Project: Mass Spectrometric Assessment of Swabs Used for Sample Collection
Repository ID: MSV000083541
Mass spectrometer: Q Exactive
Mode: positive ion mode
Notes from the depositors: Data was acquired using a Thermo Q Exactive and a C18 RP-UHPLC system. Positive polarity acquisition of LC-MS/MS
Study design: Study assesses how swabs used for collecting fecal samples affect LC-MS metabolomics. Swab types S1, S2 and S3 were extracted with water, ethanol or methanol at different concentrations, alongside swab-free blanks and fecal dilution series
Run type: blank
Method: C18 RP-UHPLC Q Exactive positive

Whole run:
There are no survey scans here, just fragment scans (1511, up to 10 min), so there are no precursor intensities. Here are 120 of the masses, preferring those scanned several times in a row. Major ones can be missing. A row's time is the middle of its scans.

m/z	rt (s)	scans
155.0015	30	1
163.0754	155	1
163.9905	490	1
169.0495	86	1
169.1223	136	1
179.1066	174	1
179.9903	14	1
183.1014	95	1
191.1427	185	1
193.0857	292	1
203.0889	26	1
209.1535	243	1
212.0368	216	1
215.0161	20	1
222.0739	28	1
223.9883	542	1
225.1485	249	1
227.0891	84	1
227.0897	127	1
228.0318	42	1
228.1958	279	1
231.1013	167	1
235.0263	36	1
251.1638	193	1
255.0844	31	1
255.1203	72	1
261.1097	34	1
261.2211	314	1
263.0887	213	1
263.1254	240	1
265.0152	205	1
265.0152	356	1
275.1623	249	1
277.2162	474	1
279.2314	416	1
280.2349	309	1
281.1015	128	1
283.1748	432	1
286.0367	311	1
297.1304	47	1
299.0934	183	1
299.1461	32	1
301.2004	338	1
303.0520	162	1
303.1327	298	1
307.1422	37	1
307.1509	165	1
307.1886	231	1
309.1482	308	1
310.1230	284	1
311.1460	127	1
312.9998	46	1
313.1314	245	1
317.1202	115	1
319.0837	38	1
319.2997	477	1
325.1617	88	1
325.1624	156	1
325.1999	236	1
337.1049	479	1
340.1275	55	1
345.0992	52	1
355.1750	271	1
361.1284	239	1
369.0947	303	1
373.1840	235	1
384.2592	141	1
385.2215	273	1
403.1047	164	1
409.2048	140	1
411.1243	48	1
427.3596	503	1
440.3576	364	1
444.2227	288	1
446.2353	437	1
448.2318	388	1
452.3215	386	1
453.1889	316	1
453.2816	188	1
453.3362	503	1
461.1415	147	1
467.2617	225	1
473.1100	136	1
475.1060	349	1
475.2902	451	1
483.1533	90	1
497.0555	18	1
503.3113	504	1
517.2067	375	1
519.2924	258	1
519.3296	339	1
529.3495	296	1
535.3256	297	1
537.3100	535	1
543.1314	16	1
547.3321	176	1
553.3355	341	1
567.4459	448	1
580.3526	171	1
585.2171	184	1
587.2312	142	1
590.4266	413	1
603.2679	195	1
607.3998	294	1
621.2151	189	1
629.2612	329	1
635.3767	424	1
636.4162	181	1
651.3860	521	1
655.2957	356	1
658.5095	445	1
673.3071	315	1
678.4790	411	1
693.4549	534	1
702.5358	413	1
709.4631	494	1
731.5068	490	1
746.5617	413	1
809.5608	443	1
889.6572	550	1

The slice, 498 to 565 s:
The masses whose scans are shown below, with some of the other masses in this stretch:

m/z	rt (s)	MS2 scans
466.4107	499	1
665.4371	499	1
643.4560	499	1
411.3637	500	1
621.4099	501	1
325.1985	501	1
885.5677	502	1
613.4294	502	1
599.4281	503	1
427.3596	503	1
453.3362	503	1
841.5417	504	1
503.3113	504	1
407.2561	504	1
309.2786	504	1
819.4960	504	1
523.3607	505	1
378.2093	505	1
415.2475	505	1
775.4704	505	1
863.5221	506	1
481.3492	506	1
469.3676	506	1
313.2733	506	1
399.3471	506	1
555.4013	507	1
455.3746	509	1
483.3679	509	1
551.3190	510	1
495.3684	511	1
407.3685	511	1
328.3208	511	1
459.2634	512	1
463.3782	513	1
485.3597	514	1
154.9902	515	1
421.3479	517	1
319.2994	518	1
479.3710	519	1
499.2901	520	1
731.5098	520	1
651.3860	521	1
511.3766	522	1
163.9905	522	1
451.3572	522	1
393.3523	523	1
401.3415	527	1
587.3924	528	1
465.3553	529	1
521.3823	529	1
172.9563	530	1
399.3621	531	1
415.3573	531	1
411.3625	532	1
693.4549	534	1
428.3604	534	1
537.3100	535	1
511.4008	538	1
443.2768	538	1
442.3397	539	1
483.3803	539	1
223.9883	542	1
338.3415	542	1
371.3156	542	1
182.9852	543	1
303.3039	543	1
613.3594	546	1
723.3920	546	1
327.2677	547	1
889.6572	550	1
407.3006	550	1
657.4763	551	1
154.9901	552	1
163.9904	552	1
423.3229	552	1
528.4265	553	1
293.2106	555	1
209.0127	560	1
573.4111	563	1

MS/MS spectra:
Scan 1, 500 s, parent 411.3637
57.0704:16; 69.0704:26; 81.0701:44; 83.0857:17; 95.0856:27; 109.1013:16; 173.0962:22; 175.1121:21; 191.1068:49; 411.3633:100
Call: Ion formula C29H47O+; adduct and structure open. Estimated probability 1.00.
Assigned peaks:
- 57.0704 C4H9+
- 69.0704 C5H9+
- 81.0701 C6H9+
- 83.0857 C6H11+
- 95.0856 C7H11+
- 109.1013 C8H13+
- 173.0962 C12H13O+
- 175.1121 C12H15O+
- 411.3633 C29H47O+ (precursor)

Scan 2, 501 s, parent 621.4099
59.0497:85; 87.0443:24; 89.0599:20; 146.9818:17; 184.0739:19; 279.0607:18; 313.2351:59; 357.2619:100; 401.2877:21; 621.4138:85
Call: Best ion formula, uncertain: C30H63NaO9P+. Estimated probability 0.68.
Assigned peaks:
- 59.0497 C3H7O+
- 87.0443 C4H7O2+
- 89.0599 C4H9O2+
- 146.9818 C2H5NaO4P+
- 279.0607 C8H17NaO7P+
- 313.2351 C16H34NaO4+
- 401.2877 C20H42NaO6+
- 621.4138 C30H63NaO9P+ (precursor)

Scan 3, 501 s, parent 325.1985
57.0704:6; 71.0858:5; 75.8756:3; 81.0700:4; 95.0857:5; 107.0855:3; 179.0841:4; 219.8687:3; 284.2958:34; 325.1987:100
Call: Best ion formula, uncertain: C16H30NaO5+. This ion alone may not settle the call.

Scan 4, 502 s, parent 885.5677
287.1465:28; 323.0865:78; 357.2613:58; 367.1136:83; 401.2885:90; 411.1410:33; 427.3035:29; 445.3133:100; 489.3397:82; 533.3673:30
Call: No confident formula. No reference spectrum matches.

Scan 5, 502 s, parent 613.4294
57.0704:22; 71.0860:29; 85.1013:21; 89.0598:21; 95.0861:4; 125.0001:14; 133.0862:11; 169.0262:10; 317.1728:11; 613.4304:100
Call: Best ion formula, uncertain: C32H62NaO9+. This ion alone may not settle the call. Estimated probability 0.70.
Assigned peaks:
- 57.0704 C4H9+
- 71.0860 C5H11+
- 85.1013 C6H13+
- 95.0861 C7H11+
- 613.4304 C32H62NaO9+ (precursor)

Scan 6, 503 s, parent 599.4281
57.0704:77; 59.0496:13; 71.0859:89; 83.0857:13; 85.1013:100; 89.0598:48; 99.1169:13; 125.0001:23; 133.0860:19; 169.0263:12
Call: Likely formula C30H63O9P ([M+H]+, ion C30H64O9P+). Estimated probability 0.80.
Assigned peaks:
- 57.0704 C4H9+
- 59.0496 C3H7O+
- 71.0859 C5H11+
- 83.0857 C6H11+
- 85.1013 C6H13+
- 89.0598 C4H9O2+
- 99.1169 C7H15+
- 125.0001 C2H6O4P+
- 133.0860 C6H13O3+
- 169.0263 C4H10O5P+

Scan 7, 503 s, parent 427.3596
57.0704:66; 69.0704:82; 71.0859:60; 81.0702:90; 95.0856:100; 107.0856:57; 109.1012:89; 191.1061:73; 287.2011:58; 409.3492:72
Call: Losses from the precursor: H2O to 409.3492. Fragments with one fitting formula: 109.1012 C8H13+, 107.0856 C8H11+, 95.0856 C7H11+, 81.0702 C6H9+, 71.0859 C5H11+, 69.0704 C5H9+, 57.0704 C4H9+. Candidate ion formulas, none certain: C26H51O2S+, score 0.13. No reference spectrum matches.

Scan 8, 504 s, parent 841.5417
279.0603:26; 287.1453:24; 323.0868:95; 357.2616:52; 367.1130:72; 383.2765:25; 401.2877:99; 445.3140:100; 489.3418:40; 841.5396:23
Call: No confident formula. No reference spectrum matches.

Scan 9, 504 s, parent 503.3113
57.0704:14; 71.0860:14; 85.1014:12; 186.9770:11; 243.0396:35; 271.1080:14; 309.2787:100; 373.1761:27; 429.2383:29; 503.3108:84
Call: Candidate ion formulas, none certain: C28H43N2O6+, score 0.52. If C28H43N2O6+: fragments: 429.2383 C24H33N2O5+, 373.1761 C20H25N2O5+, 309.2787 C20H37O2+, 271.1080 C15H15N2O3+, 243.0396 C12H7N2O4+, 85.1014 C6H13+, 71.0860 C5H11+, 57.0704 C4H9+. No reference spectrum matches.

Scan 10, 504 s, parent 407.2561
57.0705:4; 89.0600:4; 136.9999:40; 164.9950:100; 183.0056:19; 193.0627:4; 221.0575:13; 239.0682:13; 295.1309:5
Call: Candidate ion formulas, none certain: C20H40O6P+, score 0.51. The first would be C20H39O6P as [M+H]+. If C20H40O6P+: assigned ions: 295.1309 C12H24O6P+, 239.0682 C8H16O6P+, 221.0575 C8H14O5P+, 193.0627 C7H14O4P+, 183.0056 C4H8O6P+, 164.9950 C4H6O5P+, 136.9999 C3H6O4P+, 89.0600 C4H9O2+, 57.0705 C4H9+. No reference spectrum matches.

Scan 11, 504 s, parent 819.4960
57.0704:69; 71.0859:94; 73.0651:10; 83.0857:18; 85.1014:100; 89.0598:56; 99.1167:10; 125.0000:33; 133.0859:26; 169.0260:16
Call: Fragments with one fitting formula: 99.1167 C7H15+, 89.0598 C4H9O2+, 85.1014 C6H13+, 83.0857 C6H11+, 73.0651 C4H9O+, 71.0859 C5H11+, 57.0704 C4H9+. No confident formula. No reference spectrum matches.

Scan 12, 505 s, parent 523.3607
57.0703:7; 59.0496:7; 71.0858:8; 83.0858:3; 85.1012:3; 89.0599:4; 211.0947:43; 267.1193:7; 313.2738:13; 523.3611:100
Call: Best ion formula, uncertain: C28H52NaO7+.
Assigned peaks:
- 57.0703 C4H9+
- 59.0496 C3H7O+
- 71.0858 C5H11+
- 83.0858 C6H11+
- 85.1012 C6H13+
- 211.0947 C9H16NaO4+
- 267.1193 C12H20NaO5+
- 313.2738 C19H37O3+
- 523.3611 C28H52NaO7+ (precursor)

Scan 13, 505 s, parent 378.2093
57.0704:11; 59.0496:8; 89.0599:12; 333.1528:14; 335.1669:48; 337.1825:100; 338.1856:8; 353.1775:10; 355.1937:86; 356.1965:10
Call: Losses from the precursor: C2H7N to 333.1528. Fragments with one fitting formula: 89.0599 C4H9O2+, 59.0496 C3H7O+, 57.0704 C4H9+. No confident formula. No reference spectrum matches.

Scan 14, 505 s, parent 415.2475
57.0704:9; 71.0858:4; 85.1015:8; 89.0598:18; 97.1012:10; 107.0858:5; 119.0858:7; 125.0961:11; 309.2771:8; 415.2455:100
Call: Candidate ion formulas, none certain: C25H35O5+, score 0.78. If C25H35O5+: peaks explained: 125.0961 C8H13O+, 119.0858 C9H11+, 107.0858 C8H11+, 97.1012 C7H13+, 85.1015 C6H13+, 71.0858 C5H11+, 57.0704 C4H9+. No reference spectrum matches.

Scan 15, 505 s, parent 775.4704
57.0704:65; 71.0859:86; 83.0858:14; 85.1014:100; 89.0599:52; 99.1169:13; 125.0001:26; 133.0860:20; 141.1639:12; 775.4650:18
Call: Fragments with one fitting formula: 141.1639 C10H21+, 133.0860 C6H13O3+, 99.1169 C7H15+, 89.0599 C4H9O2+, 85.1014 C6H13+, 83.0858 C6H11+, 71.0859 C5H11+, 57.0704 C4H9+. No confident formula. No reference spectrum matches.

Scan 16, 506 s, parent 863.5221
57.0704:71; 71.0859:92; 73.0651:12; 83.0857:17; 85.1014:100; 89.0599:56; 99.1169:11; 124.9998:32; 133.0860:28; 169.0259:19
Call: Fragments with one fitting formula: 133.0860 C6H13O3+, 99.1169 C7H15+, 89.0599 C4H9O2+, 85.1014 C6H13+, 83.0857 C6H11+, 73.0651 C4H9O+, 71.0859 C5H11+, 57.0704 C4H9+. No confident formula. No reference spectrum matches.

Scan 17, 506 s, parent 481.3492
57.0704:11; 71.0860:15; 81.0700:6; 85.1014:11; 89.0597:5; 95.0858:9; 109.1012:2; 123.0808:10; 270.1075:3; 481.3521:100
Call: Best ion formula, uncertain: C28H49O6+. Estimated probability 0.55.
Assigned peaks:
- 57.0704 C4H9+
- 71.0860 C5H11+
- 81.0700 C6H9+
- 85.1014 C6H13+
- 95.0858 C7H11+
- 109.1012 C8H13+
- 123.0808 C8H11O+
- 481.3521 C28H49O6+ (precursor)

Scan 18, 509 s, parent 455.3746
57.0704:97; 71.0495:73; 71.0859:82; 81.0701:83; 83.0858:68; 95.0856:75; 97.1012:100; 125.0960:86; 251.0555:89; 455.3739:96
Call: Best ion formula, uncertain: C27H51O5+. Estimated probability 0.88.
Assigned peaks:
- 57.0704 C4H9+
- 71.0495 C4H7O+
- 71.0859 C5H11+
- 81.0701 C6H9+
- 83.0858 C6H11+
- 95.0856 C7H11+
- 97.1012 C7H13+
- 125.0960 C8H13O+
- 455.3739 C27H51O5+ (precursor)

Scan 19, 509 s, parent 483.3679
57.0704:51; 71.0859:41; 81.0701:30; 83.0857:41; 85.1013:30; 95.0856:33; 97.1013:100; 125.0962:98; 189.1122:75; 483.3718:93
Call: Candidate ion formulas, none certain: C28H51O6+, score 0.89. The first would be C28H50O6 as [M+H]+. If C28H51O6+: peaks explained: 189.1122 C9H17O4+, 125.0962 C8H13O+, 97.1013 C7H13+, 95.0856 C7H11+, 85.1013 C6H13+, 83.0857 C6H11+, 81.0701 C6H9+, 71.0859 C5H11+, 57.0704 C4H9+. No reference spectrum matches.

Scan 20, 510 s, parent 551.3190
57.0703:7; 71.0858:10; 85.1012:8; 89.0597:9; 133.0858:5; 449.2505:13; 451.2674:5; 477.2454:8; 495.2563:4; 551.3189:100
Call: Losses from the precursor: C4H8 to 495.2563. Fragments with one fitting formula: 89.0597 C4H9O2+, 85.1012 C6H13+, 71.0858 C5H11+, 57.0703 C4H9+. Candidate ion formulas, none certain: C28H48NaO9+, score 0.50. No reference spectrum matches.

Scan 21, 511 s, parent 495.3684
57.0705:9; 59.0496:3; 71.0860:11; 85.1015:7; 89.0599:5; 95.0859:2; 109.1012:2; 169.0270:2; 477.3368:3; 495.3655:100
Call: Best ion formula, uncertain: C29H51O6+. This scan alone may not settle the call. Estimated probability 0.74.
Assigned peaks:
- 57.0705 C4H9+
- 59.0496 C3H7O+
- 71.0860 C5H11+
- 85.1015 C6H13+
- 95.0859 C7H11+
- 109.1012 C8H13+
- 495.3655 C29H51O6+ (precursor)

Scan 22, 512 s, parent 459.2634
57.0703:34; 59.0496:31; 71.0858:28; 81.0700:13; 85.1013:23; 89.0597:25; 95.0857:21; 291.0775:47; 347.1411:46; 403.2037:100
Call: Fragments with one fitting formula: 95.0857 C7H11+, 89.0597 C4H9O2+, 85.1013 C6H13+, 81.0700 C6H9+, 71.0858 C5H11+, 59.0496 C3H7O+, 57.0703 C4H9+. No confident formula. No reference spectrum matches.

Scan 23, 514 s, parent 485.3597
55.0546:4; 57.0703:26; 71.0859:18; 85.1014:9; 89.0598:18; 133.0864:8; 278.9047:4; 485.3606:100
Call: Likely formula C29H50O4 ([M+Na]+, ion C29H50NaO4+). This ion alone may not settle the call. Estimated probability 0.81.
Assigned peaks:
- 55.0546 C4H7+
- 57.0703 C4H9+
- 71.0859 C5H11+
- 85.1014 C6H13+
- 485.3606 C29H50NaO4+ (precursor)

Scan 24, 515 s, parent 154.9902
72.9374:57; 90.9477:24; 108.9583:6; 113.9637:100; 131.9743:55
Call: Reads as inorganic or metal-containing ion. Estimated probability 0.80.

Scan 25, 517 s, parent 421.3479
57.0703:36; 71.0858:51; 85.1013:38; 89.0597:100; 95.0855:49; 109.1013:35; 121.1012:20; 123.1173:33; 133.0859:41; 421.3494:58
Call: Fragments with one fitting formula: 123.1173 C9H15+, 121.1012 C9H13+, 109.1013 C8H13+, 95.0855 C7H11+, 89.0597 C4H9O2+, 85.1013 C6H13+, 71.0858 C5H11+, 57.0703 C4H9+. No confident formula. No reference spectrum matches.

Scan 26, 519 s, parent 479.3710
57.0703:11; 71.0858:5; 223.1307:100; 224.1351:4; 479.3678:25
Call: Likely formula C27H52O5 ([M+Na]+, ion C27H52NaO5+). This scan alone may not settle the call. Estimated probability 0.72.
Assigned peaks:
- 57.0703 C4H9+
- 71.0858 C5H11+
- 223.1307 C11H20NaO3+
- 479.3678 C27H52NaO5+ (precursor)

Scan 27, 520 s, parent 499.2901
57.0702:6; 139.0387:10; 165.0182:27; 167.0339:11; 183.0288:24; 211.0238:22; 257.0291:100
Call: Candidate ion formulas, none certain: C26H43O9+, score 0.74. If C26H43O9+: assigned ions: 257.0291 C10H9O8+, 211.0238 C9H7O6+, 183.0288 C8H7O5+, 167.0339 C8H7O4+, 165.0182 C8H5O4+, 139.0387 C7H7O3+, 57.0702 C4H9+. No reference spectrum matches.

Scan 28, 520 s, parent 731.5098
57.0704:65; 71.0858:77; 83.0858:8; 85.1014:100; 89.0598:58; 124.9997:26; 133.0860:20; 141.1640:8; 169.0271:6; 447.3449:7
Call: [M+H]+ of C36H75O12P; a weak lead is CCCCCCCCCCOCCOCCOCCOCCOP(=O)(O)OCCOCCOCCOCCOCCCCCCCCCC or something close to it. Estimated probability 0.63.
Assigned peaks:
- 57.0704 C4H9+
- 71.0858 C5H11+
- 83.0858 C6H11+
- 85.1014 C6H13+
- 89.0598 C4H9O2+
- 124.9997 C2H6O4P+
- 133.0860 C6H13O3+
- 141.1640 C10H21+
- 169.0271 C4H10O5P+

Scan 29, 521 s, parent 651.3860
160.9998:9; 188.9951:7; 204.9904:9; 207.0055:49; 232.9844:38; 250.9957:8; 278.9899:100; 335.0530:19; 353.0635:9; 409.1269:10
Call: Candidate ion formulas, none certain: C37H56NaO8+, score 0.22. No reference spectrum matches.

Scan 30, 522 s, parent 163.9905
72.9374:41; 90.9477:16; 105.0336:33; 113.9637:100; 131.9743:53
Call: Reads as inorganic or metal-containing ion. Estimated probability 0.80.

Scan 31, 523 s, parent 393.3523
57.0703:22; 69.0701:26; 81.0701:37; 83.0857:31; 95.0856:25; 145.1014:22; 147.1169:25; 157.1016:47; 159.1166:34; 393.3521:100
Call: Best ion formula, uncertain: C29H45+. Estimated probability 0.77.
Assigned peaks:
- 57.0703 C4H9+
- 69.0701 C5H9+
- 81.0701 C6H9+
- 83.0857 C6H11+
- 95.0856 C7H11+
- 145.1014 C11H13+
- 147.1169 C11H15+
- 157.1016 C12H13+
- 159.1166 C12H15+
- 393.3521 C29H45+ (precursor)

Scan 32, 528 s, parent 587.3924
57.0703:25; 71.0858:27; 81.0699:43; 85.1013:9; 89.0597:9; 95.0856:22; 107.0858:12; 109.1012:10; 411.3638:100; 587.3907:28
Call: Candidate ion formulas, none certain: C35H55O7+, score 0.69; C33H56NaO7+, score 0.08. If C35H55O7+: fragments: 411.3638 C29H47O+, 109.1012 C8H13+, 107.0858 C8H11+, 95.0856 C7H11+, 85.1013 C6H13+, 81.0699 C6H9+, 71.0858 C5H11+, 57.0703 C4H9+. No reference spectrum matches.

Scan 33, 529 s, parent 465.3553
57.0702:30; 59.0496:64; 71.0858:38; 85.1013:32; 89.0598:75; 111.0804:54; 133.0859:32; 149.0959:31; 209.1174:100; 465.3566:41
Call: Best ion formula, uncertain: C28H49O5+. This scan alone may not settle the call. Estimated probability 0.62.
Assigned peaks:
- 57.0702 C4H9+
- 59.0496 C3H7O+
- 71.0858 C5H11+
- 85.1013 C6H13+
- 111.0804 C7H11O+
- 149.0959 C10H13O+
- 209.1174 C12H17O3+
- 465.3566 C28H49O5+ (precursor)

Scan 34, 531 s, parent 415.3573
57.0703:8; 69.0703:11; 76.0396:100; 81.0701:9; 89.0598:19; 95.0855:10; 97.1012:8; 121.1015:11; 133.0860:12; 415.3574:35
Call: Ion formula C28H47O2+; adduct and structure open. This scan alone may not settle the call. Much of the strong signal is not assigned to this ion.

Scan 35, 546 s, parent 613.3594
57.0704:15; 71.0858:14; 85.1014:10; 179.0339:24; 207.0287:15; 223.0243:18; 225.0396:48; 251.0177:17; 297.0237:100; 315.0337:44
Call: Fragments with one fitting formula: 85.1014 C6H13+, 71.0858 C5H11+, 57.0704 C4H9+. Candidate ion formulas, none certain: C32H53O11+, score 0.29. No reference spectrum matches.

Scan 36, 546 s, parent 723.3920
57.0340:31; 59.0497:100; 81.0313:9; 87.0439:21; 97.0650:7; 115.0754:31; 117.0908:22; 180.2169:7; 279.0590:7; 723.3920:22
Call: Fragments with one fitting formula: 115.0754 C6H11O2+, 97.0650 C6H9O+, 87.0439 C4H7O2+, 59.0497 C3H7O+, 57.0340 C3H5O+. No confident formula. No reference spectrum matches.

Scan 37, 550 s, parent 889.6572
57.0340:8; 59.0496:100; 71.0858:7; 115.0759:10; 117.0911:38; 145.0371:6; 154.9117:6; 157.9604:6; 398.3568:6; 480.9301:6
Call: Fragments with one fitting formula: 117.0911 C6H13O2+, 115.0759 C6H11O2+, 71.0858 C5H11+, 59.0496 C3H7O+, 57.0340 C3H5O+. No confident formula. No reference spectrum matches.

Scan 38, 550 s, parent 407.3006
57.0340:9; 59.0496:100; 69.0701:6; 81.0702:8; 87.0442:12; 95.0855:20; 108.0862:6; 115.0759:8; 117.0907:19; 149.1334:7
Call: Best ion formula, uncertain: C21H43O7+. Estimated probability 0.64.
Assigned peaks:
- 57.0340 C3H5O+
- 59.0496 C3H7O+
- 69.0701 C5H9+
- 81.0702 C6H9+
- 87.0442 C4H7O2+
- 95.0855 C7H11+
- 115.0759 C6H11O2+
- 117.0907 C6H13O2+
- 149.1334 C11H17+
Candidates, with the chance of each:
- 0.21 PPG (7), CC(O)COC(C)COC(C)COC(C)COC(C)COC(C)COC(C)CO as [M+H-H2O]+
- 0.12 C=CCOCC(C)OCC(C)OCC(C)OCC(C)OCC(C)OCC(C)O as [M+H]+
- 0.67 none of these

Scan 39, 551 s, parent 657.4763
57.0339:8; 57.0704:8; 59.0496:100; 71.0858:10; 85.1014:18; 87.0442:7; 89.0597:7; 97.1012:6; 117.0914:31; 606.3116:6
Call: [M+H]+ of C33H68O12; best candidate, uncertain: PPG (11), CC(O)COC(C)COC(C)COC(C)COC(C)COC(C)COC(C)COC(C)COC(C)COC(C)COC(C)CO. Estimated probability 0.65. Class: Organooxygen compounds.
Assigned peaks:
- 57.0339 C3H5O+
- 57.0704 C4H9+
- 59.0496 C3H7O+
- 71.0858 C5H11+
- 85.1014 C6H13+
- 87.0442 C4H7O2+
- 89.0597 C4H9O2+
- 97.1012 C7H13+
- 117.0914 C6H13O2+
Candidates for C33H68O12 [M+H]+, with the chance of each:
- 0.65 PPG (11), CC(O)COC(C)COC(C)COC(C)COC(C)COC(C)COC(C)COC(C)COC(C)COC(C)COC(C)CO
- 0.35 none of these

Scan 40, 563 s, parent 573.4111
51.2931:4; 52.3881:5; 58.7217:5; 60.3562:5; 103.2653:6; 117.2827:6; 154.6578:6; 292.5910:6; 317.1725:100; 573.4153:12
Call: Likely formula C33H58O6 ([M+Na]+, ion C33H58NaO6+). This ion alone may not settle the call. Estimated probability 0.77.
Assigned peaks:
- 317.1725 C17H26NaO4+
- 573.4153 C33H58NaO6+ (precursor)

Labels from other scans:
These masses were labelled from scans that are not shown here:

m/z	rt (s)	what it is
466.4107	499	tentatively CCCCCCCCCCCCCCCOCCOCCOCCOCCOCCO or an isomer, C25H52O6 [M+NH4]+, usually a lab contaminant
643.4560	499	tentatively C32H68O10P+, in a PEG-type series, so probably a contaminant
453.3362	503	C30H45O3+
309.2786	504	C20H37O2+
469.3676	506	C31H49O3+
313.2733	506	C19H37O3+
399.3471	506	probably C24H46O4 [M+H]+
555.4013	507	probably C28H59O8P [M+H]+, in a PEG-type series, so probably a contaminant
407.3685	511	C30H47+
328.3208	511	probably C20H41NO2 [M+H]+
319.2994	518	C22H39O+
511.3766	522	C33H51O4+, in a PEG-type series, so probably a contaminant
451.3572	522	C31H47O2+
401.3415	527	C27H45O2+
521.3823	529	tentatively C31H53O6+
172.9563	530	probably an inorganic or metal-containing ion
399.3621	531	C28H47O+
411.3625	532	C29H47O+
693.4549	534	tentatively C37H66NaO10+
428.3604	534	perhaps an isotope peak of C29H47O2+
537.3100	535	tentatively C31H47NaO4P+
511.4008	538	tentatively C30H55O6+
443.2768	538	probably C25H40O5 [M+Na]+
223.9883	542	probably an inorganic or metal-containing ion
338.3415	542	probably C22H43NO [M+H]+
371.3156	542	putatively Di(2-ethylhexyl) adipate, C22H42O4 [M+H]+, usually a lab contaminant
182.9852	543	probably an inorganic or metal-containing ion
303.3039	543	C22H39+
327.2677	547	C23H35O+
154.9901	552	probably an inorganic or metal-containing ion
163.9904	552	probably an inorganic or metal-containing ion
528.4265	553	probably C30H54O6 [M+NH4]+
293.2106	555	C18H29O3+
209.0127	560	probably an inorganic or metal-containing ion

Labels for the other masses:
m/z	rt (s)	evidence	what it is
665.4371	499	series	likely a PEG-type polymer or detergent, one of a series 44.026 Da apart in neutral mass
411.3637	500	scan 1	C29H47O+
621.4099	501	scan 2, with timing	probably [M+Na]+ of the molecule that gives 599.4281 (C30H63O9P), in a PEG-type series, so probably a contaminant
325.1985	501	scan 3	tentatively C16H30NaO5+
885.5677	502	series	likely a PEG-type polymer or detergent, one of a series 44.026 Da apart in neutral mass
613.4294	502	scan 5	tentatively C32H62NaO9+
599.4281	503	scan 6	probably C30H63O9P [M+H]+, in a PEG-type series, so probably a contaminant
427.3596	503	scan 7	not assigned
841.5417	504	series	likely a PEG-type polymer or detergent, one of a series 44.026 Da apart in neutral mass
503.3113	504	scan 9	not assigned
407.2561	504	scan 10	not assigned
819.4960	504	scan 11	not assigned
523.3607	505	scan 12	tentatively C28H52NaO7+
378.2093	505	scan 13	not assigned
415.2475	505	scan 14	not assigned
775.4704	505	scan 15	not assigned
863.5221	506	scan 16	not assigned
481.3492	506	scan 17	tentatively C28H49O6+
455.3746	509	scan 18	tentatively C27H51O5+
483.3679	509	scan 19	not assigned
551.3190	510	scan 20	not assigned
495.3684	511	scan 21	tentatively C29H51O6+
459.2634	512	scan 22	not assigned
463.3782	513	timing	probably [M+H]+ of the molecule that gives 485.3597 (C29H50O4)
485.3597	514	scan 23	probably C29H50O4 [M+Na]+
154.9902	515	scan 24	probably an inorganic or metal-containing ion
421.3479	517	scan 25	not assigned
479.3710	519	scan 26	probably C27H52O5 [M+Na]+
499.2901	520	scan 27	not assigned
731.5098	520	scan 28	tentatively CCCCCCCCCCOCCOCCOCCOCCOP(=O)(O)OCCOCCOCCOCCOCCCCCCCCCC or an isomer, C36H75O12P [M+H]+, usually a lab contaminant
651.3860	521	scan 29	not assigned
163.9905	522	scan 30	probably an inorganic or metal-containing ion
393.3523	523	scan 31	tentatively C29H45+
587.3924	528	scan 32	not assigned
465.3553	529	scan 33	tentatively C28H49O5+
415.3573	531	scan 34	probably C28H47O2+ (the spectrum may be mixed)
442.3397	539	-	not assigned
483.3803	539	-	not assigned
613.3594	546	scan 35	not assigned
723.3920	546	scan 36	not assigned
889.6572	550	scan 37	not assigned
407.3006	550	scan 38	tentatively C21H43O7+
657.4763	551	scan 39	tentatively PPG (11), C33H68O12 [M+H]+, usually a lab contaminant
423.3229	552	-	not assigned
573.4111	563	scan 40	probably C33H58O6 [M+Na]+

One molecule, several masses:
- At 503 s, 2 masses probably come from one molecule, C30H63O9P, in a PEG-type series, so probably a contaminant: 599.4281 [M+H]+ and 621.4099 [M+Na]+.
- At 514 s, 2 masses probably come from one molecule, C29H50O4: 485.3597 [M+Na]+ and 463.3782 [M+H]+.